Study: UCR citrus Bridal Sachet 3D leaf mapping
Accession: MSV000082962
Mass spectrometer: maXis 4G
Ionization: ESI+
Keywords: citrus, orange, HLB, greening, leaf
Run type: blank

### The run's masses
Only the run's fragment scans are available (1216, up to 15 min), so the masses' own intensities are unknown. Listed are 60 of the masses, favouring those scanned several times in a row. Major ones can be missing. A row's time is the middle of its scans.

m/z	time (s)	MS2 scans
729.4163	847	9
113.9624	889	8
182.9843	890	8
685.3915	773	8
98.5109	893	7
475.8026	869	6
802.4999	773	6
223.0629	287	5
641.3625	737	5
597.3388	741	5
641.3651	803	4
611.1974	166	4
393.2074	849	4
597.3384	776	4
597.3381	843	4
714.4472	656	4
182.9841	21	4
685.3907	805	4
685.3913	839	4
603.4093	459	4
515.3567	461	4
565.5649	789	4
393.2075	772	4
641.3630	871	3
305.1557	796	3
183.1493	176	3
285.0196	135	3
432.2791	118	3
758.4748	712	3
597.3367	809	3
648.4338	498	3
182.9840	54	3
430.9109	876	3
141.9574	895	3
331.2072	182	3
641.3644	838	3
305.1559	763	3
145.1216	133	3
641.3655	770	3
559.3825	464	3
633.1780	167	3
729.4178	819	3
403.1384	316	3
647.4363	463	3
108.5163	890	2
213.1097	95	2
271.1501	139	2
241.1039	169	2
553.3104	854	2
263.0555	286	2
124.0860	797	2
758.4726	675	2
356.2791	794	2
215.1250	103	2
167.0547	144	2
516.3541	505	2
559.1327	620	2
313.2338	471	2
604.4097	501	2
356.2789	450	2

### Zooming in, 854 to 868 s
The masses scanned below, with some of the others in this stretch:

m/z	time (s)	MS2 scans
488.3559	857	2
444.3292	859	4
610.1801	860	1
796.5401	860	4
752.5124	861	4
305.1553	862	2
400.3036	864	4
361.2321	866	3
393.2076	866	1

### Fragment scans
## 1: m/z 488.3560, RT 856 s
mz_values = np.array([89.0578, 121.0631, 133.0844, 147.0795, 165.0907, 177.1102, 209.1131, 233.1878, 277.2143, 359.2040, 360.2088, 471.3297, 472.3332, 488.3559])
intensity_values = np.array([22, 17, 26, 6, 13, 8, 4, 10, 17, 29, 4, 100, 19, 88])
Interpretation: Likely CC(C)(C)CC(C)(C)c1ccc(OCCOCCOCCOCCOCCOCCO)cc1 (C26H46O7, [M+NH4]+). Confidence 0.76. Likely class: Benzene and substituted derivatives.
Candidates for C26H46O7 [M+NH4]+, with the chance of each: CC(C)(C)CC(C)(C)c1ccc(OCCOCCOCCOCCOCCOCCO)cc1, p=0.76 | other, p=0.24
Assigned peaks: 488.3559 precursor | 471.3297 C26H47O7+ (loss of NH3) | 359.2040 C18H31O7+ (piece *c1ccc(OCCOCCOCCOCCOCCOCCO)cc1) | 147.0795 C10H11O+

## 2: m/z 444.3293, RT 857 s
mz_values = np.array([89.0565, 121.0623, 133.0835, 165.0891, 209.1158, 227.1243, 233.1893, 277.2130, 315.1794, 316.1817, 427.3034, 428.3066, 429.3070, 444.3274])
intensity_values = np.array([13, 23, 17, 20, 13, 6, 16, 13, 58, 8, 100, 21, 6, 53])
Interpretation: Likely CC(C)(C)CC(C)(C)c1ccc(OCCOCCOCCOCCOCCO)cc1 (C24H42O6, [M+NH4]+). This scan alone may not settle the call. Confidence 0.72.
Candidates for C24H42O6 [M+NH4]+, with the chance of each: CC(C)(C)CC(C)(C)c1ccc(OCCOCCOCCOCCOCCO)cc1, p=0.72 | other, p=0.28
Assigned peaks: 444.3274 precursor | 427.3034 C24H43O6+ (loss of NH3) | 315.1794 C16H27O6+ (piece *c1ccc(OCCOCCOCCOCCOCCO)cc1) | 209.1158 C12H17O3+

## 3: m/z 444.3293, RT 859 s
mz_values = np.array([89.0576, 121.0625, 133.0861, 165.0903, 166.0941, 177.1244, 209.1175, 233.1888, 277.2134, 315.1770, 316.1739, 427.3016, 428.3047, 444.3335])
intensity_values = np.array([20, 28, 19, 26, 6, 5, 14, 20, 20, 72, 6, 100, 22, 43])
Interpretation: Likely CC(C)(C)CC(C)(C)c1ccc(OCCOCCOCCOCCOCCO)cc1 (C24H42O6, [M+NH4]+). Confidence 0.73.
Candidates for C24H42O6 [M+NH4]+, with the chance of each: CC(C)(C)CC(C)(C)c1ccc(OCCOCCOCCOCCOCCO)cc1, p=0.73 | CCCCCC(C)(C)c1ccc(OCCOCCOCCOCCOCCO)cc1, p=0.05 | other, p=0.22
Assigned peaks: 444.3335 precursor | 427.3016 C24H43O6+ (loss of NH3) | 316.1739 C15H26NO6+ | 315.1770 C16H27O6+ (piece *c1ccc(OCCOCCOCCOCCOCCO)cc1) | 209.1175 C12H17O3+

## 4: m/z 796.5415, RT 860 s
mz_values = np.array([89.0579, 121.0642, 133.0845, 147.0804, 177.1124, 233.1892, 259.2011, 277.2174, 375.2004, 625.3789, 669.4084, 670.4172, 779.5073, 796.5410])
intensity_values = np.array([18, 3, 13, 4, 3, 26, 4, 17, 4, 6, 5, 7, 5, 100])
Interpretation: Tentative composition C40H78NO14+. This scan alone may not settle the call. Confidence 0.79.
Candidates for C40H74O14 [M+NH4]+, with the chance of each: Triton X-100.13, CC(C)(C)CC(C)(C)c1ccc(OCCOCCOCCOCCOCCOCCOCCOCCOCCOCCOCCOCCOCCO)cc1, p=0.08 | CCCCCCCCc1ccc(OCCOCCOCCOCCOCCOCCOCCOCCOCCOCCOCCOCCOCCO)cc1, p=0.07 | other, p=0.85
Assigned peaks: 796.5410 precursor | 779.5073 C40H75O14+ (loss of NH3) | 669.4084 C32H61O14+ | 625.3789 C30H57O13+ | 375.2004 C18H31O8+ | 277.2174 C18H29O2+ | 147.0804 C10H11O+ | 133.0845 C6H13O3+ | 89.0579 C4H9O2+

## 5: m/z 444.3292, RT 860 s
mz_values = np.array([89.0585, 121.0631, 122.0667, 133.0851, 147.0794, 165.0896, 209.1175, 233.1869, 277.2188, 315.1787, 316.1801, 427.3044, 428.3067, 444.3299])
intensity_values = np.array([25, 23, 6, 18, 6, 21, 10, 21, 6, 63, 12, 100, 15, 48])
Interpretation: Likely CC(C)(C)CC(C)(C)c1ccc(OCCOCCOCCOCCOCCO)cc1 (C24H42O6, [M+NH4]+). This scan alone may not settle the call. Confidence 0.72.
Candidates for C24H42O6 [M+NH4]+, with the chance of each: CC(C)(C)CC(C)(C)c1ccc(OCCOCCOCCOCCOCCO)cc1, p=0.72 | other, p=0.28
Assigned peaks: 444.3299 precursor | 427.3044 C24H43O6+ (loss of NH3) | 315.1787 C16H27O6+ (piece *c1ccc(OCCOCCOCCOCCOCCO)cc1) | 209.1175 C12H17O3+ | 147.0794 C10H11O+

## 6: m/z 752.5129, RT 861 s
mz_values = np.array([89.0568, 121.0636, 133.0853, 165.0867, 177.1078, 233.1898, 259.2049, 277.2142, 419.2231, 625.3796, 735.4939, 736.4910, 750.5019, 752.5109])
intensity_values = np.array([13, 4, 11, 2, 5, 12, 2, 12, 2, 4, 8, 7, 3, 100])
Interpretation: Ion formula C38H74NO13+; adduct and structure open. Confidence 0.99.
Assigned peaks: 752.5109 precursor | 625.3796 C30H57O13+ | 419.2231 C20H35O9+ | 277.2142 C18H29O2+ | 259.2049 C18H27O+ | 133.0853 C6H13O3+

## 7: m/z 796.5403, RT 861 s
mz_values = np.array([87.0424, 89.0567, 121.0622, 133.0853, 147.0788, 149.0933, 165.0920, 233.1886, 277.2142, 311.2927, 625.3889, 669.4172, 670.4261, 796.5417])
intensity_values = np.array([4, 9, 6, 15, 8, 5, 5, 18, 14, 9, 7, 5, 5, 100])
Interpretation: Tentative composition C40H78NO14+. This scan alone may not settle the call.

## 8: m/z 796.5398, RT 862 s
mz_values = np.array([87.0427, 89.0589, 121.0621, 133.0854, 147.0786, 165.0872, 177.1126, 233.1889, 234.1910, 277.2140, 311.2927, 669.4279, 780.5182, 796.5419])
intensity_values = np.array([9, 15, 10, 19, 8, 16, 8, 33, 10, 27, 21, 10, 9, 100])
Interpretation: Tentative composition C40H78NO14+. This scan alone may not settle the call. Confidence 0.81.
Candidates for C40H74O14 [M+NH4]+, with the chance of each: CCCCCCCCc1ccc(OCCOCCOCCOCCOCCOCCOCCOCCOCCOCCOCCOCCOCCO)cc1, p=0.06 | Triton X-100.13, CC(C)(C)CC(C)(C)c1ccc(OCCOCCOCCOCCOCCOCCOCCOCCOCCOCCOCCOCCOCCO)cc1, p=0.05 | other, p=0.89
Assigned peaks: 796.5419 precursor | 311.2927 C20H39O2+ | 277.2140 C18H29O2+ | 147.0786 C10H11O+ | 133.0854 C6H13O3+ | 89.0589 C4H9O2+ | 87.0427 C4H7O2+

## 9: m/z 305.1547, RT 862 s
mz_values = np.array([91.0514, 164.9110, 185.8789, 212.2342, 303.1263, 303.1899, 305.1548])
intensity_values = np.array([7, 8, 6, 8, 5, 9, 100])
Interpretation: Tentative composition C16H22ClN4+. This scan alone may not settle the call.

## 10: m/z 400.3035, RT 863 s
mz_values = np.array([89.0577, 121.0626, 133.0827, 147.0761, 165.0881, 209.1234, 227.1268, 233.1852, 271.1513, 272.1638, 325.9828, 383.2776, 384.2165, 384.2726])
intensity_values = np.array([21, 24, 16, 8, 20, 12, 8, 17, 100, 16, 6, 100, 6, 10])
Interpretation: Ion formula C22H42NO5+; adduct and structure open. This scan alone may not settle the call. Confidence 0.95.
Assigned peaks: 384.2726 C21H38NO5+ (loss of CH4) | 383.2776 C22H39O5+ (loss of NH3) | 271.1513 C14H23O5+ | 227.1268 C12H19O4+

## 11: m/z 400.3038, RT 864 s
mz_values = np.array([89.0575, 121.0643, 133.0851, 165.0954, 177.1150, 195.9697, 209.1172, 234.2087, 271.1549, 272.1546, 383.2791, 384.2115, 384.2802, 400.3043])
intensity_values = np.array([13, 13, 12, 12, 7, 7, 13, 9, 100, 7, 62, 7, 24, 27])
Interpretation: Tentative composition C22H42NO5+. Confidence 0.85.
Assigned peaks: 400.3043 precursor | 383.2791 C22H39O5+ (loss of NH3) | 271.1549 C14H23O5+ | 209.1172 C12H17O3+

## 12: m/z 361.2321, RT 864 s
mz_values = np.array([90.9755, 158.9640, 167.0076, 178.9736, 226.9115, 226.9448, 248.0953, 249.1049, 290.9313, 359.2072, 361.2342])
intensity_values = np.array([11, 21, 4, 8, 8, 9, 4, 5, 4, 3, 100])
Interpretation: Tentative composition C20H34NaO4+. This scan alone may not settle the call.

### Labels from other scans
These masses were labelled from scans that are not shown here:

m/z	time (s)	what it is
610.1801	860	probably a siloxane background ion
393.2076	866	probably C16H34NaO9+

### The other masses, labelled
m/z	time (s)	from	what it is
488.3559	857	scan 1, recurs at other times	likely CC(C)(C)CC(C)(C)c1ccc(OCCOCCOCCOCCOCCOCCO)cc1, C26H46O7 [M+NH4]+, usually a lab contaminant (perhaps background, or a peak's tail)
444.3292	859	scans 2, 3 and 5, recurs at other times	likely CC(C)(C)CC(C)(C)c1ccc(OCCOCCOCCOCCOCCO)cc1, C24H42O6 [M+NH4]+, usually a lab contaminant (perhaps background, or a peak's tail)
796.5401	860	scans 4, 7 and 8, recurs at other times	tentatively C40H78NO14+ (perhaps background, or a peak's tail)
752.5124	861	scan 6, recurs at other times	C38H74NO13+ (perhaps background, or a peak's tail)
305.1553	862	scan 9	tentatively C16H22ClN4+
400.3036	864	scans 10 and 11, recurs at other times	probably C22H42NO5+ (perhaps background, or a peak's tail)
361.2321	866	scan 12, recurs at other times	tentatively C20H34NaO4+ (perhaps background, or a peak's tail)